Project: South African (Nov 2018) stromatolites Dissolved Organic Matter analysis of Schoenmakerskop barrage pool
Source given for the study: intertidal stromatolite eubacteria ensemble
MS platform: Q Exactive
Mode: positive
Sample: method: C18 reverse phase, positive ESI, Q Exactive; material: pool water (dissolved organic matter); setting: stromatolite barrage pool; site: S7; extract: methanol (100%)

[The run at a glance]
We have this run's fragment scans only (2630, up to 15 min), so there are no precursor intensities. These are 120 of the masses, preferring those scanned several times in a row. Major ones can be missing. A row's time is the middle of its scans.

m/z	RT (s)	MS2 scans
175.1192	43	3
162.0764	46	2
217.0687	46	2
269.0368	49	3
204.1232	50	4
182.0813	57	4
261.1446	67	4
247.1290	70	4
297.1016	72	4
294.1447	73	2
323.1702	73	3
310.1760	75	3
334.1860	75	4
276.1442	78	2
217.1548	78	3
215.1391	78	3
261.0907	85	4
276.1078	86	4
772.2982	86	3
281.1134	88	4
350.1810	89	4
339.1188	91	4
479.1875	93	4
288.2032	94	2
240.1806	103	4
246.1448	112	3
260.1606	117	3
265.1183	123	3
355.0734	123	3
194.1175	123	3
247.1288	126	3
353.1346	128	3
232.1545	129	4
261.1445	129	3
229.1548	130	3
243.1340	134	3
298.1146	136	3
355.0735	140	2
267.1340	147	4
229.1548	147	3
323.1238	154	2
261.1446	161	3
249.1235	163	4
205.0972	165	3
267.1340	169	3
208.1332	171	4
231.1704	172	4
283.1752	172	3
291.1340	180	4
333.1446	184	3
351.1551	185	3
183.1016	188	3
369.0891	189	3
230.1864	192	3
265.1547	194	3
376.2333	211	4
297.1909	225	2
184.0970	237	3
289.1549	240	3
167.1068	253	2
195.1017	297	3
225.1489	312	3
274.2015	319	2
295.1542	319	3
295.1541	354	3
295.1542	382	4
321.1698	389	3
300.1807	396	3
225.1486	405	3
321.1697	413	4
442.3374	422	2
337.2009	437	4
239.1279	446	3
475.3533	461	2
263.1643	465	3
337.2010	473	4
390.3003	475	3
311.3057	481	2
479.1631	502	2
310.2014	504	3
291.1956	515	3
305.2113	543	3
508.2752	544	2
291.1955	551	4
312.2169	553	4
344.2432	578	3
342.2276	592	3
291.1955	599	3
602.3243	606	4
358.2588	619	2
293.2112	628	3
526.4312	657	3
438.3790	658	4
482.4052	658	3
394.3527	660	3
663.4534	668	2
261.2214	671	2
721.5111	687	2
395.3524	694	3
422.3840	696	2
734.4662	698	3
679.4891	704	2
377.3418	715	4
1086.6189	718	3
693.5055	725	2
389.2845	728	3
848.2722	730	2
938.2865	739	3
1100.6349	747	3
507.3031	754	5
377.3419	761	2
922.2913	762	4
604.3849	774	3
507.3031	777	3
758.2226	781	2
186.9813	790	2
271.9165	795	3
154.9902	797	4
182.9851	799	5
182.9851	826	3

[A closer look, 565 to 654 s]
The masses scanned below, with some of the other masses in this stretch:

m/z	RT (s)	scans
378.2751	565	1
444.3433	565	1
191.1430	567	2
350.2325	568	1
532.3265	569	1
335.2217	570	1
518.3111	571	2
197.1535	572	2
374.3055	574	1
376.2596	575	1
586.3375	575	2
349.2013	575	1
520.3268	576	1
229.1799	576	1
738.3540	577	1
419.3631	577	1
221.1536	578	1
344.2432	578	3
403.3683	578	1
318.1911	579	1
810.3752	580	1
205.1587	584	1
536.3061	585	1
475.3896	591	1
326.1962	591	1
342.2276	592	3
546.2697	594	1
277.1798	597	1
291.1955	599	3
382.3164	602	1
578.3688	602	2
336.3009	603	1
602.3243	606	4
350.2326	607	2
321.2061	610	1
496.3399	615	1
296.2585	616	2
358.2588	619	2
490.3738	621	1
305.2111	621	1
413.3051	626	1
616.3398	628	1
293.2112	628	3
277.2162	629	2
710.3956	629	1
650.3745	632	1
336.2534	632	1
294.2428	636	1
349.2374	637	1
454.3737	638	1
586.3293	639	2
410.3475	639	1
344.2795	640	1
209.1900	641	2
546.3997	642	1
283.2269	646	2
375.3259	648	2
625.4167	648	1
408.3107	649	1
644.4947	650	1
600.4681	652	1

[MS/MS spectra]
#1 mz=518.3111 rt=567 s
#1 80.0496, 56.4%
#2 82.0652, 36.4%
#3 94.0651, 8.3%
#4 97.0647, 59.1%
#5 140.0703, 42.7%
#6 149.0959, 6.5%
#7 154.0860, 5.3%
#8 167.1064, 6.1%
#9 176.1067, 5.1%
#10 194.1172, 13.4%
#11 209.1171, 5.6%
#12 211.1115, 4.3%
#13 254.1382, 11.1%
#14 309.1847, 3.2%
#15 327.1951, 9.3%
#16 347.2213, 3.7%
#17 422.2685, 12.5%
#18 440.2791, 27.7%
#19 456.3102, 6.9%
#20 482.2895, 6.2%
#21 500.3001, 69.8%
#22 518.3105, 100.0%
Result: The ion is C29H44NO7+. (p = 0.98).
Assigned peaks:
- 80.0496 = C5H6N+
- 82.0652 = C5H8N+
- 94.0651 = C6H8N+
- 97.0647 = C6H9O+
- 140.0703 = C7H10NO2+
- 149.0959 = C10H13O+
- 154.0860 = C8H12NO2+
- 167.1064 = C10H15O2+
- 176.1067 = C11H14NO+
- 194.1172 = C11H16NO2+
- 209.1171 = C12H17O3+
- 211.1115 = C15H15O+
- 254.1382 = C13H20NO4+
- 309.1847 = C21H25O2+
- 327.1951 = C21H27O3+ loss of C8H17NO4
- 347.2213 = C21H31O4+ loss of C8H13NO3
- 422.2685 = C27H36NO3+
- 440.2791 = C27H38NO4+ loss of C2H6O3
- 456.3102 = C28H42NO4+ loss of CH2O3
- 482.2895 = C29H40NO5+ loss of 2 H2O
- 500.3001 = C29H42NO6+ loss of H2O
- 518.3105 = C29H44NO7+ precursor

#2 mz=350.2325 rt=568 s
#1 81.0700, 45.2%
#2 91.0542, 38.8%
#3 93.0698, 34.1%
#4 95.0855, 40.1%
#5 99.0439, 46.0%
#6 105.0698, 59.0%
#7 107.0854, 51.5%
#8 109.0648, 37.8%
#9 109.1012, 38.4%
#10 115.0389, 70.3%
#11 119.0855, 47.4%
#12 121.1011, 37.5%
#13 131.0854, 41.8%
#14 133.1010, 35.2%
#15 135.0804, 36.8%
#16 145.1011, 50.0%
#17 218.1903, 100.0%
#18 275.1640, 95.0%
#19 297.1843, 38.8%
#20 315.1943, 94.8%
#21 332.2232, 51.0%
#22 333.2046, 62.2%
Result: The ion is C20H32NO4+. (p = 1.00).
Assigned peaks:
- 81.0700 = C6H9+
- 91.0542 = C7H7+
- 93.0698 = C7H9+
- 95.0855 = C7H11+
- 99.0439 = C5H7O2+
- 105.0698 = C8H9+
- 107.0854 = C8H11+
- 109.0648 = C7H9O+
- 109.1012 = C8H13+
- 115.0389 = C5H7O3+
- 119.0855 = C9H11+
- 131.0854 = C10H11+
- 135.0804 = C9H11O+
- 218.1903 = C15H24N+ loss of C5H8O4
- 275.1640 = C17H23O3+ loss of C3H9NO
- 297.1843 = C20H25O2+ loss of 2 H2O + NH3

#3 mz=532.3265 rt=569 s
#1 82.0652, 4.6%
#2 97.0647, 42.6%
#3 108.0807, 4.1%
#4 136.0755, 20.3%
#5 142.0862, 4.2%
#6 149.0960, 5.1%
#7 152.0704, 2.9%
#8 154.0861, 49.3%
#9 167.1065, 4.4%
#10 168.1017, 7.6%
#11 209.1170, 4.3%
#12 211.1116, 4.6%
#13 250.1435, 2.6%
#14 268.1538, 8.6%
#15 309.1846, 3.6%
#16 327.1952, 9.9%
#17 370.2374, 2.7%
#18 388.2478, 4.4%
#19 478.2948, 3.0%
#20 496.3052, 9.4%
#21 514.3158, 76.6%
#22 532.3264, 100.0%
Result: Likely formula C30H45NO7 ([M+H]+, ion C30H46NO7+). (p = 0.85).
Assigned peaks:
- 82.0652 = C5H8N+
- 97.0647 = C6H9O+
- 108.0807 = C7H10N+
- 136.0755 = C8H10NO+
- 142.0862 = C7H12NO2+
- 149.0960 = C10H13O+
- 154.0861 = C8H12NO2+
- 167.1065 = C10H15O2+
- 168.1017 = C9H14NO2+
- 209.1170 = C12H17O3+
- 211.1116 = C15H15O+
- 268.1538 = C14H22NO4+
- 309.1846 = C21H25O2+
- 327.1952 = C21H27O3+
- 388.2478 = C23H34NO4+ loss of C7H12O3
- 496.3052 = C30H42NO5+ loss of 2 H2O
- 514.3158 = C30H44NO6+ loss of H2O
- 532.3264 = C30H46NO7+ precursor

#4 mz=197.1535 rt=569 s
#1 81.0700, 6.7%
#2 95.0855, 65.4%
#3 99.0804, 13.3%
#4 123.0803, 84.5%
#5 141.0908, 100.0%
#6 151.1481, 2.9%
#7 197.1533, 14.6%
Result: The ion is C12H21O2+. (p = 1.00).
Assigned peaks:
- 81.0700 = C6H9+ loss of C6H12O2
- 95.0855 = C7H11+ loss of C5H10O2
- 99.0804 = C6H11O+ loss of C6H10O
- 141.0908 = C8H13O2+ loss of C4H8
- 197.1533 = C12H21O2+ precursor

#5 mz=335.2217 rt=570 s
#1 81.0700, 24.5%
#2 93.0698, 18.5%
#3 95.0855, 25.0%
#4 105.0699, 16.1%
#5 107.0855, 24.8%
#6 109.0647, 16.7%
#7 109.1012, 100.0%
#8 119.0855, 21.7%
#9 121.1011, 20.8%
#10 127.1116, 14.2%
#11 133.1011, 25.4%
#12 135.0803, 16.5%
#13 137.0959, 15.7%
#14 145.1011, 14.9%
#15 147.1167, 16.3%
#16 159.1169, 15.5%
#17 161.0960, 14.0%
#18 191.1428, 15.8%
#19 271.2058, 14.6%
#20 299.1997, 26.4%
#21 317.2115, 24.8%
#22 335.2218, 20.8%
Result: The ion is C20H31O4+. (p = 1.00).
Assigned peaks:
- 81.0700 = C6H9+
- 93.0698 = C7H9+
- 95.0855 = C7H11+
- 105.0699 = C8H9+
- 107.0855 = C8H11+
- 109.0647 = C7H9O+
- 109.1012 = C8H13+
- 119.0855 = C9H11+
- 127.1116 = C8H15O+
- 135.0803 = C9H11O+
- 137.0959 = C9H13O+ loss of C11H18O3
- 147.1167 = C11H15+ loss of C9H16O4
- 159.1169 = C12H15+ loss of C8H16O4
- 161.0960 = C11H13O+ loss of C9H18O3
- 191.1428 = C13H19O+ loss of C7H12O3
- 271.2058 = C19H27O+ loss of CH2O2 + H2O
- 299.1997 = C20H27O2+ loss of 2 H2O
- 317.2115 = C20H29O3+ loss of H2O
- 335.2218 = C20H31O4+ precursor

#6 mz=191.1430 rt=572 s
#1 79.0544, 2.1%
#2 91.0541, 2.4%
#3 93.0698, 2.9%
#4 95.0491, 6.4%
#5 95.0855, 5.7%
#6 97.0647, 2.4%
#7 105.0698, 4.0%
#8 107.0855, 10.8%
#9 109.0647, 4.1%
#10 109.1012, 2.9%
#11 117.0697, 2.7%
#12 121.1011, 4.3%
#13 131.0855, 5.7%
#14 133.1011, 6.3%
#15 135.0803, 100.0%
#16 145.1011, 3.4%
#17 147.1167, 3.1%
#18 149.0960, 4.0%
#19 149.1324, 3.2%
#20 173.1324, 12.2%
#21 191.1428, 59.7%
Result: The ion is C13H19O+. (p = 1.00).
Assigned peaks:
- 95.0491 = C6H7O+ loss of C7H12
- 95.0855 = C7H11+ loss of C6H8O
- 105.0698 = C8H9+ loss of C5H10O
- 107.0855 = C8H11+ loss of C5H8O
- 109.0647 = C7H9O+ loss of C6H10
- 131.0855 = C10H11+ loss of C3H8O
- 135.0803 = C9H11O+ loss of C4H8
- 149.0960 = C10H13O+ loss of C3H6
- 173.1324 = C13H17+ loss of H2O
- 191.1428 = C13H19O+ precursor

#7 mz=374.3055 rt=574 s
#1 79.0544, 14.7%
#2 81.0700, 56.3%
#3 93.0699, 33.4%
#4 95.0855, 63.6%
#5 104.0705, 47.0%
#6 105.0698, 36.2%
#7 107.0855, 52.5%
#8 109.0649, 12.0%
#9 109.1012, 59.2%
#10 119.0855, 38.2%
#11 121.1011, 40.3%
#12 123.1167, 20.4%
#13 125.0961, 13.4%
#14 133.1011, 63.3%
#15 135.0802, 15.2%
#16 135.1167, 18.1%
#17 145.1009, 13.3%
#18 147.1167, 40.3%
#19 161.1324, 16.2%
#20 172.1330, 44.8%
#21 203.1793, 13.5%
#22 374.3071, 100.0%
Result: Tentative composition C24H40NO2+. (p = 0.76).
Assigned peaks:
- 79.0544 = C6H7+
- 81.0700 = C6H9+
- 93.0699 = C7H9+
- 95.0855 = C7H11+
- 104.0705 = C4H10NO2+
- 105.0698 = C8H9+
- 107.0855 = C8H11+
- 109.0649 = C7H9O+
- 109.1012 = C8H13+
- 119.0855 = C9H11+
- 123.1167 = C9H15+
- 125.0961 = C8H13O+
- 135.0802 = C9H11O+
- 135.1167 = C10H15+
- 147.1167 = C11H15+
- 161.1324 = C12H17+
- 172.1330 = C9H18NO2+
- 203.1793 = C15H23+ loss of C9H17NO2
- 374.3071 = C24H40NO2+ precursor

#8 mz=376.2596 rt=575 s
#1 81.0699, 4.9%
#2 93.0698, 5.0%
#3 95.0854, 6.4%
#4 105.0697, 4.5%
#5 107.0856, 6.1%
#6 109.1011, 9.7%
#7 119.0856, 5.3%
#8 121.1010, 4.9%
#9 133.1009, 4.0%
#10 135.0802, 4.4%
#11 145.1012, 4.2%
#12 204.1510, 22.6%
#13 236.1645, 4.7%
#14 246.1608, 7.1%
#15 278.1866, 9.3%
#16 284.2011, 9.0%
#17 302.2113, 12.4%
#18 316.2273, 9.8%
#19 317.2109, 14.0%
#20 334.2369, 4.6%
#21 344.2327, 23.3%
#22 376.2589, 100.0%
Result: Likely formula C21H33N3O3 ([M+H]+, ion C21H34N3O3+). (p = 0.78).
Assigned peaks:
- 81.0699 = C6H9+
- 93.0698 = C7H9+
- 95.0854 = C7H11+
- 105.0697 = C8H9+
- 107.0856 = C8H11+
- 109.1011 = C8H13+
- 119.0856 = C9H11+
- 135.0802 = C9H11O+
- 204.1510 = C14H20O+•
- 236.1645 = C14H22NO2+ loss of C7H12N2O
- 246.1608 = C14H20N3O+ loss of C7H14O2
- 278.1866 = C15H24N3O2+ loss of C6H10O
- 284.2011 = C19H26NO+ loss of C2H8N2O2
- 302.2113 = C19H28NO2+ loss of C2H6N2O
- 316.2273 = C20H30NO2+ loss of CH4N2O
- 317.2109 = C20H29O3+ loss of CH5N3
- 334.2369 = C20H32NO3+ loss of CH2N2
- 344.2327 = C20H30N3O2+ loss of CH4O
- 376.2589 = C21H34N3O3+ precursor

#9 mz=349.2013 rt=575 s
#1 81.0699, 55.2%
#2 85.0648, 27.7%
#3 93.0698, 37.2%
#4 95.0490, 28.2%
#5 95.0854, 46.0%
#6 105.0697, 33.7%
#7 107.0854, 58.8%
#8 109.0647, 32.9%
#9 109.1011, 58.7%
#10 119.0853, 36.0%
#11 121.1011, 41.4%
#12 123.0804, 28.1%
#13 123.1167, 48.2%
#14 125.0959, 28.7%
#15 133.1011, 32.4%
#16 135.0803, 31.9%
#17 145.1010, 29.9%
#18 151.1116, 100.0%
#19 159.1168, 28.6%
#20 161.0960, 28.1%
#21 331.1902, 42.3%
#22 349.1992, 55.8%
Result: The ion is C20H29O5+. (p = 1.00).
Assigned peaks:
- 81.0699 = C6H9+
- 85.0648 = C5H9O+
- 93.0698 = C7H9+
- 95.0490 = C6H7O+
- 95.0854 = C7H11+
- 105.0697 = C8H9+
- 107.0854 = C8H11+
- 109.0647 = C7H9O+
- 109.1011 = C8H13+
- 119.0853 = C9H11+
- 123.1167 = C9H15+
- 125.0959 = C8H13O+
- 135.0803 = C9H11O+
- 151.1116 = C10H15O+ loss of C10H14O4
- 159.1168 = C12H15+ loss of C8H14O5
- 161.0960 = C11H13O+ loss of C9H16O4
- 331.1902 = C20H27O4+ loss of H2O
- 349.1992 = C20H29O5+ precursor

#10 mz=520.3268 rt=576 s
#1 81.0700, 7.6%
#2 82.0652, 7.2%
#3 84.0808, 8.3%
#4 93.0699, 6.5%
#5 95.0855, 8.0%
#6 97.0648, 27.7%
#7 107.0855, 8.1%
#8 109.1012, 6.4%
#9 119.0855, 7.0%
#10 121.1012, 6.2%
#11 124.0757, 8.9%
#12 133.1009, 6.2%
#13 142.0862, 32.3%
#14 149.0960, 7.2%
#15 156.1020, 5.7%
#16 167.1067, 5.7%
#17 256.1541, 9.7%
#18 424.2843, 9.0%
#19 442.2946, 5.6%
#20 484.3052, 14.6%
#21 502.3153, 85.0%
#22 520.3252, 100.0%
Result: The ion is C29H46NO7+. (p = 0.97).
Assigned peaks:
- 81.0700 = C6H9+
- 82.0652 = C5H8N+
- 84.0808 = C5H10N+
- 93.0699 = C7H9+
- 95.0855 = C7H11+
- 97.0648 = C6H9O+
- 107.0855 = C8H11+
- 109.1012 = C8H13+
- 119.0855 = C9H11+
- 124.0757 = C7H10NO+
- 142.0862 = C7H12NO2+
- 149.0960 = C10H13O+
- 156.1020 = C8H14NO2+
- 167.1067 = C10H15O2+
- 256.1541 = C13H22NO4+
- 424.2843 = C27H38NO3+
- 442.2946 = C27H40NO4+ loss of C2H6O3
- 484.3052 = C29H42NO5+ loss of 2 H2O
- 502.3153 = C29H44NO6+ loss of H2O
- 520.3252 = C29H46NO7+ precursor

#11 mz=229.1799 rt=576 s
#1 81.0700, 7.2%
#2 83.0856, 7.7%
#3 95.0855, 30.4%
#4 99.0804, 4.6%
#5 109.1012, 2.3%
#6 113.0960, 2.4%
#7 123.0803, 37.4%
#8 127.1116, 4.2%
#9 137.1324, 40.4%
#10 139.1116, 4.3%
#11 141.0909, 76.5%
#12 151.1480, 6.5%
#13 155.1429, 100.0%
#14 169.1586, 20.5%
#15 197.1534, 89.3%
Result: Likely formula C13H24O3 ([M+H]+, ion C13H25O3+). (p = 0.99).
Assigned peaks:
- 81.0700 = C6H9+ loss of C7H16O3
- 83.0856 = C6H11+ loss of C7H14O3
- 95.0855 = C7H11+ loss of C6H14O3
- 99.0804 = C6H11O+ loss of C7H14O2
- 127.1116 = C8H15O+ loss of C5H10O2
- 137.1324 = C10H17+ loss of C3H8O3
- 139.1116 = C9H15O+ loss of C4H10O2
- 141.0909 = C8H13O2+ loss of C5H12O
- 151.1480 = C11H19+ loss of C2H6O3
- 155.1429 = C10H19O+ loss of C3H6O2
- 169.1586 = C11H21O+ loss of C2H4O2
- 197.1534 = C12H21O2+ loss of CH4O

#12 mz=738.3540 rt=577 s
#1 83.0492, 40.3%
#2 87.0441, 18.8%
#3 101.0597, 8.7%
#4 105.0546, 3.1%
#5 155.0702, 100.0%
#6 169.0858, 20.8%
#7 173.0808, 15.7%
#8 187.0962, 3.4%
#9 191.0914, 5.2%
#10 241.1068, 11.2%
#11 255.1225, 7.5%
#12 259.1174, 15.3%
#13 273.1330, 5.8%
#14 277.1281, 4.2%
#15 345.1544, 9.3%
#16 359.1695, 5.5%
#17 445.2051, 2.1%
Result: Likely formula C33H52O17 ([M+NH4]+, ion C33H56NO17+). (p = 0.98). Likely class: Carboxylic acids and derivatives.
Assigned peaks:
- 83.0492 = C5H7O+
- 87.0441 = C4H7O2+
- 101.0597 = C5H9O2+
- 155.0702 = C8H11O3+
- 169.0858 = C9H13O3+
- 173.0808 = C8H13O4+
- 191.0914 = C8H15O5+
- 241.1068 = C12H17O5+
- 255.1225 = C13H19O5+
- 259.1174 = C12H19O6+
- 273.1330 = C13H21O6+
- 277.1281 = C12H21O7+
- 345.1544 = C16H25O8+
- 359.1695 = C17H27O8+

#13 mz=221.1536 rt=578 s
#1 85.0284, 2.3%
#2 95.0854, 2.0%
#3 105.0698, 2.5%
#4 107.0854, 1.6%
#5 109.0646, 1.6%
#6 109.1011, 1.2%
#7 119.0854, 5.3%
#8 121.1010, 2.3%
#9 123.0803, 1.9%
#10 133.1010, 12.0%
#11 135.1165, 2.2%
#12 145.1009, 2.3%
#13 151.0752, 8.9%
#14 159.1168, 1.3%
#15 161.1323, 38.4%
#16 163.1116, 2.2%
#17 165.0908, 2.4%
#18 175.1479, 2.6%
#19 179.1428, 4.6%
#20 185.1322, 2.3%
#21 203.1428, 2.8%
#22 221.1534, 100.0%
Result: The ion is C14H21O2+. (p = 1.00).
Assigned peaks:
- 85.0284 = C4H5O2+ loss of C10H16
- 95.0854 = C7H11+ loss of C7H10O2
- 105.0698 = C8H9+ loss of C6H12O2
- 107.0854 = C8H11+ loss of C6H10O2
- 109.0646 = C7H9O+ loss of C7H12O
- 119.0854 = C9H11+ loss of C5H10O2
- 135.1165 = C10H15+ loss of C4H6O2
- 151.0752 = C9H11O2+ loss of C5H10
- 161.1323 = C12H17+ loss of C2H4O2
- 163.1116 = C11H15O+ loss of C3H6O
- 165.0908 = C10H13O2+ loss of C4H8
- 175.1479 = C13H19+ loss of CH2O2
- 179.1428 = C12H19O+ loss of C2H2O
- 185.1322 = C14H17+ loss of 2 H2O
- 203.1428 = C14H19O+ loss of H2O
- 221.1534 = C14H21O2+ precursor

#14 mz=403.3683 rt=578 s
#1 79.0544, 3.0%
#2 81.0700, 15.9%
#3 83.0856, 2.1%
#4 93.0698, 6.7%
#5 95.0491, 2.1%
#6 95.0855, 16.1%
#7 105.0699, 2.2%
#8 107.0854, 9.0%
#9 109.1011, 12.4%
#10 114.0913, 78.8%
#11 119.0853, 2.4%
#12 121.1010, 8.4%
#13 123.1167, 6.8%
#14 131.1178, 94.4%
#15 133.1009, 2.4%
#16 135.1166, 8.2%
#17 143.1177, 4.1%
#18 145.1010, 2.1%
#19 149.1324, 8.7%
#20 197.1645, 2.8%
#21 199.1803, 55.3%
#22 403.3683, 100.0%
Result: Likely formula C26H46N2O ([M+H]+, ion C26H47N2O+). (p = 0.99). Likely class: Prenol lipids.
Assigned peaks:
- 81.0700 = C6H9+
- 93.0698 = C7H9+
- 95.0855 = C7H11+
- 107.0854 = C8H11+
- 109.1011 = C8H13+
- 114.0913 = C6H12NO+
- 123.1167 = C9H15+
- 131.1178 = C6H15N2O+
- 135.1166 = C10H15+
- 143.1177 = C7H15N2O+
- 149.1324 = C11H17+
- 199.1803 = C11H23N2O+
- 403.3683 = C26H47N2O+ precursor
Ranked candidates for C26H46N2O [M+H]+:
- CC(=O)NCCCCN(CC=C(C)C)CC=C(C)CCC=C(C)CCC=C(C)C (in silico), p=16%
- not listed, p=84%

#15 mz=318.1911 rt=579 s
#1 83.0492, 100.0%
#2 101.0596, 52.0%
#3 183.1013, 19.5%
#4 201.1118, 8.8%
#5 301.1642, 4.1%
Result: The ion is C15H28NO6+. (p = 1.00).
Assigned peaks:
- 83.0492 = C5H7O+
- 101.0596 = C5H9O2+
- 183.1013 = C10H15O3+ loss of C5H13NO3
- 201.1118 = C10H17O4+ loss of C5H11NO2
- 301.1642 = C15H25O6+ loss of NH3

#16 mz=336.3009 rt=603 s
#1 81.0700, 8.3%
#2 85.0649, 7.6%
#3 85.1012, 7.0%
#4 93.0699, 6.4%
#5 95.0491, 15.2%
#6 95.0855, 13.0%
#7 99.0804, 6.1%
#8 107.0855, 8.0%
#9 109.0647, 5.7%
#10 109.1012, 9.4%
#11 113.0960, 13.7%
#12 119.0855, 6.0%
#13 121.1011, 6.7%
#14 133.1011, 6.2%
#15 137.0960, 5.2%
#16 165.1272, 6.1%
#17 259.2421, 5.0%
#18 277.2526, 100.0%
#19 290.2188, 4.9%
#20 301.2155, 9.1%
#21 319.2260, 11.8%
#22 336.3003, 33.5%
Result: Small ions: 165.1272 C11H17O+, 137.0960 C9H13O+, 119.0855 C9H11+, 113.0960 C7H13O+, 109.1012 C8H13+, 109.0647 C7H9O+, 107.0855 C8H11+, 99.0804 C6H11O+, 95.0855 C7H11+, 95.0491 C6H7O+, 93.0699 C7H9+, 85.1012 C6H13+, 85.0649 C5H9O+, 81.0700 C6H9+. Ranked ion formulas (unconfirmed): C20H38N3O+ 0.45. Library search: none.

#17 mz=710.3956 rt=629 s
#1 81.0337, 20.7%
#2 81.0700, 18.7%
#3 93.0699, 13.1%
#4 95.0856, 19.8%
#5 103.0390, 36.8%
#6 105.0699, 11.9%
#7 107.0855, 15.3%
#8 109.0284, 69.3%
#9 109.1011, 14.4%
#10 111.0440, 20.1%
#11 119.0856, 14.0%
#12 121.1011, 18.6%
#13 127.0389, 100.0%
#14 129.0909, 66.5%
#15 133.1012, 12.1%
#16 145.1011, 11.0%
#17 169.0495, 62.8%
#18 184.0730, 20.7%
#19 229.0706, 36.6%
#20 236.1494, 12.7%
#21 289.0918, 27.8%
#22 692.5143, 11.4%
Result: Small ions: 169.0495 C8H9O4+, 129.0909 C7H13O2+, 127.0389 C6H7O3+, 119.0856 C9H11+, 111.0440 C6H7O2+, 109.1011 C8H13+, 109.0284 C6H5O2+, 107.0855 C8H11+, 105.0699 C8H9+, 103.0390 C4H7O3+, 95.0856 C7H11+, 93.0699 C7H9+, 81.0700 C6H9+, 81.0337 C5H5O+. No confident formula. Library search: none.

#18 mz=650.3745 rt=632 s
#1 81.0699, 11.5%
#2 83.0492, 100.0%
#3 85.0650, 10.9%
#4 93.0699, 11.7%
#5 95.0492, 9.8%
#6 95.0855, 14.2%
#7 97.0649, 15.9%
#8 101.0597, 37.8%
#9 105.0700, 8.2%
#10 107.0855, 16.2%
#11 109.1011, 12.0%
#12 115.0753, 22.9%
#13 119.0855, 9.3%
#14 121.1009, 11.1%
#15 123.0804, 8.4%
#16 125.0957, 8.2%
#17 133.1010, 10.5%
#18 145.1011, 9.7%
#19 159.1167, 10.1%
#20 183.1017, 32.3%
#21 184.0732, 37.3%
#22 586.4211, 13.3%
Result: Small ions: 159.1167 C12H15+, 125.0957 C8H13O+, 119.0855 C9H11+, 115.0753 C6H11O2+, 109.1011 C8H13+, 107.0855 C8H11+, 105.0700 C8H9+, 101.0597 C5H9O2+, 97.0649 C6H9O+, 95.0855 C7H11+, 95.0492 C6H7O+, 93.0699 C7H9+, 85.0650 C5H9O+, 83.0492 C5H7O+, 81.0699 C6H9+. No confident formula. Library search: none.

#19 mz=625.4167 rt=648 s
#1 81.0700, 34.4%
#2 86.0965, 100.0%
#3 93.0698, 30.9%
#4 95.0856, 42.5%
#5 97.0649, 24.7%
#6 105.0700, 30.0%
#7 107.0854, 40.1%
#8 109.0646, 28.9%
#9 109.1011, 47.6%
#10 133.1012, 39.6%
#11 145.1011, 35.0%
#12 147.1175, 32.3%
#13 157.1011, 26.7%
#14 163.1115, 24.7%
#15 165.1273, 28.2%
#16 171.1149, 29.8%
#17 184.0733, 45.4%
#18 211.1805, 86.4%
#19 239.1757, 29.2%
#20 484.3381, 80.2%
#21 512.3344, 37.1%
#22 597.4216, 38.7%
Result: Losses from the precursor: CO to 597.4216. Ranked ion formulas (unconfirmed): C32H57N4O8+ 0.89. If right, neutral C32H56N4O8, [M+H]+. If C32H57N4O8+: fragments: 597.4216 C31H57N4O7+, 484.3381 C25H46N3O6+, 239.1757 C13H23N2O2+, 211.1805 C12H23N2O+, 165.1273 C11H17O+, 163.1115 C11H15O+, 157.1011 C12H13+, 147.1175 C11H15+, 109.1011 C8H13+, 109.0646 C7H9O+, 107.0854 C8H11+, 105.0700 C8H9+, 97.0649 C6H9O+, 95.0856 C7H11+, 93.0698 C7H9+, 86.0965 C5H12N+, 81.0700 C6H9+. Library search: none.

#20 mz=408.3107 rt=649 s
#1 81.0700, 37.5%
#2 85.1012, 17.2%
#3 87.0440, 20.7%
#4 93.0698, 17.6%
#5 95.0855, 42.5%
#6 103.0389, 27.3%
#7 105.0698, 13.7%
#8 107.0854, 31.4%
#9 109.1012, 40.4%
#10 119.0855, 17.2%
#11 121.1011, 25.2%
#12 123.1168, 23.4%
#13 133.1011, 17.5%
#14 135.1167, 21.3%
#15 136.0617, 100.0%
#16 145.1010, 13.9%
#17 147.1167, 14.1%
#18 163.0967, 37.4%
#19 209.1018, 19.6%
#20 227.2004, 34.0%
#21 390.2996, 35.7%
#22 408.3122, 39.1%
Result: Tentative composition C24H42NO4+. (p = 0.84).
Assigned peaks:
- 81.0700 = C6H9+
- 85.1012 = C6H13+
- 87.0440 = C4H7O2+
- 93.0698 = C7H9+
- 95.0855 = C7H11+
- 103.0389 = C4H7O3+
- 105.0698 = C8H9+
- 107.0854 = C8H11+
- 109.1012 = C8H13+
- 119.0855 = C9H11+
- 123.1168 = C9H15+
- 135.1167 = C10H15+
- 147.1167 = C11H15+
- 163.0967 = C7H15O4+
- 227.2004 = C14H27O2+ loss of C10H15NO2
- 390.2996 = C24H40NO3+ loss of H2O
- 408.3122 = C24H42NO4+ precursor

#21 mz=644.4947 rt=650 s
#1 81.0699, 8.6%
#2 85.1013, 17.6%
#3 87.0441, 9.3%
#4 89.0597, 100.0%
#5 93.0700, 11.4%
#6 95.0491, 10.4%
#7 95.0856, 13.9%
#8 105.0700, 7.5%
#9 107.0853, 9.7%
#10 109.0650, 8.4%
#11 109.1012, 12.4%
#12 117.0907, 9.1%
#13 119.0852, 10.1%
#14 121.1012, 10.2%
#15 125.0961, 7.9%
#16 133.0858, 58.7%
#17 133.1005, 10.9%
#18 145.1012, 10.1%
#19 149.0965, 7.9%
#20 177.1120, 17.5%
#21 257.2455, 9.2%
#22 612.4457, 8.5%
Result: Tentatively CCCCCCCCCCCCOCCOCCOCCOCCOCCOCCOCCOCCOCCOCCO or a related isomer (C32H66O11, [M+NH4]+). (p = 0.69).
Assigned peaks:
- 81.0699 = C6H9+
- 85.1013 = C6H13+
- 87.0441 = C4H7O2+
- 89.0597 = C4H9O2+
- 93.0700 = C7H9+
- 95.0491 = C6H7O+
- 95.0856 = C7H11+
- 105.0700 = C8H9+
- 107.0853 = C8H11+
- 109.0650 = C7H9O+
- 109.1012 = C8H13+
- 117.0907 = C6H13O2+
- 119.0852 = C9H11+
- 125.0961 = C8H13O+
- 149.0965 = C10H13O+
- 177.1120 = C8H17O4+

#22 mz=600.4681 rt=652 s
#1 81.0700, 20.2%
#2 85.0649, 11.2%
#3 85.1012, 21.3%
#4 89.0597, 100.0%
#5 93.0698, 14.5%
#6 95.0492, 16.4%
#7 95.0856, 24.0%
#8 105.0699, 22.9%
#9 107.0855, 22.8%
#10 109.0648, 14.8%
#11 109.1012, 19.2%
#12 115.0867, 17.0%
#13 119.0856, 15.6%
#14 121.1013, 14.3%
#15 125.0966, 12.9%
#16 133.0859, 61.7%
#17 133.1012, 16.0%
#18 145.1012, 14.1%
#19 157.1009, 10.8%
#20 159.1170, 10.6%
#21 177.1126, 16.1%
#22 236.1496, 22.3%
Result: Tentative composition C30H66NO10+. A better scan would help confirm this. (p = 0.79).
Assigned peaks:
- 81.0700 = C6H9+
- 85.0649 = C5H9O+
- 85.1012 = C6H13+
- 89.0597 = C4H9O2+
- 93.0698 = C7H9+
- 95.0492 = C6H7O+
- 95.0856 = C7H11+
- 105.0699 = C8H9+
- 107.0855 = C8H11+
- 109.0648 = C7H9O+
- 109.1012 = C8H13+
- 119.0856 = C9H11+
- 125.0966 = C8H13O+
- 157.1009 = C12H13+
- 159.1170 = C12H15+
- 177.1126 = C8H17O4+
- 236.1496 = C10H22NO5+

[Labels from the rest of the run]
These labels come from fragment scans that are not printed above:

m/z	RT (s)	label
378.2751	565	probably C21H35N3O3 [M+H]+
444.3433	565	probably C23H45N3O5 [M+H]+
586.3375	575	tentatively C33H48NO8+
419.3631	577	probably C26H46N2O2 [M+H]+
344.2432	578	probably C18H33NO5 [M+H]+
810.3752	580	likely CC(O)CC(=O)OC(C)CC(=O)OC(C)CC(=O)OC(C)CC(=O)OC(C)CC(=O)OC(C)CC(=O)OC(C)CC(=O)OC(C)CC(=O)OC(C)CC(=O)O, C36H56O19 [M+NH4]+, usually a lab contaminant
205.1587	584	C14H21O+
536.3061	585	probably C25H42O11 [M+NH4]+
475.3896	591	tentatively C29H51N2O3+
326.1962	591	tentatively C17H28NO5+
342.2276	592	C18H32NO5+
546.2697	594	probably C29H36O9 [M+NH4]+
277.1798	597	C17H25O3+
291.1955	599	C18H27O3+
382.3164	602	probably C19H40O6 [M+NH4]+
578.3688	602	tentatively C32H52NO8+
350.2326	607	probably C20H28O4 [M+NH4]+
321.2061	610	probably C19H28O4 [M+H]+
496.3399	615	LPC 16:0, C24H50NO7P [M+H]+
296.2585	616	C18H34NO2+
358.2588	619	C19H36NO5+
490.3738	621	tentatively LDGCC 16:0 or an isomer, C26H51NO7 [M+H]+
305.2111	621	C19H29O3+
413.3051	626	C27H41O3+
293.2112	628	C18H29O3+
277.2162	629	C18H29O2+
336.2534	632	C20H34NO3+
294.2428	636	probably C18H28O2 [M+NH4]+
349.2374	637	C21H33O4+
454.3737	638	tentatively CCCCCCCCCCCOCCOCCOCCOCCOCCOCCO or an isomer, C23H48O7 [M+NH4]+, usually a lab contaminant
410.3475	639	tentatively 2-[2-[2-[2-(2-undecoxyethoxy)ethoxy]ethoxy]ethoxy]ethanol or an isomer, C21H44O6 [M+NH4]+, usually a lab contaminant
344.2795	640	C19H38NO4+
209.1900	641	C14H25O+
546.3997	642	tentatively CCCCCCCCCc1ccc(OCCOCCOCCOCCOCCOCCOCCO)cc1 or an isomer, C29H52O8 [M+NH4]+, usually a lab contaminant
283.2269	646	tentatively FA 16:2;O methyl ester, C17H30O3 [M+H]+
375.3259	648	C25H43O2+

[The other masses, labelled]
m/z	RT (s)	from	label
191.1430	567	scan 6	C13H19O+
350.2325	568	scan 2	C20H32NO4+
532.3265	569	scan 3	probably C30H45NO7 [M+H]+
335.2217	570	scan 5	C20H31O4+
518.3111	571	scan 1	C29H44NO7+
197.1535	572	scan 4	C12H21O2+
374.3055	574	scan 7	tentatively C24H40NO2+
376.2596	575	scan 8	probably C21H33N3O3 [M+H]+
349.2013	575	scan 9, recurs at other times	C20H29O5+ (perhaps background, or a peak's tail)
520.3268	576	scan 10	C29H46NO7+
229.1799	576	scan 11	probably C13H24O3 [M+H]+
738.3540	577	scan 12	probably C33H52O17 [M+NH4]+
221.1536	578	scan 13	C14H21O2+
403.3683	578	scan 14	probably C26H46N2O [M+H]+
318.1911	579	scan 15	C15H28NO6+
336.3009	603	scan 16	unknown
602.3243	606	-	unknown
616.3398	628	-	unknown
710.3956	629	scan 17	unknown
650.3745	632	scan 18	unknown
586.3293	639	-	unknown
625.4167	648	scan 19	unknown
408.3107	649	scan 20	tentatively C24H42NO4+
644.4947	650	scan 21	tentatively CCCCCCCCCCCCOCCOCCOCCOCCOCCOCCOCCOCCOCCOCCO or an isomer, C32H66O11 [M+NH4]+, usually a lab contaminant
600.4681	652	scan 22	tentatively C30H66NO10+, in a PEG-type series, so probably a contaminant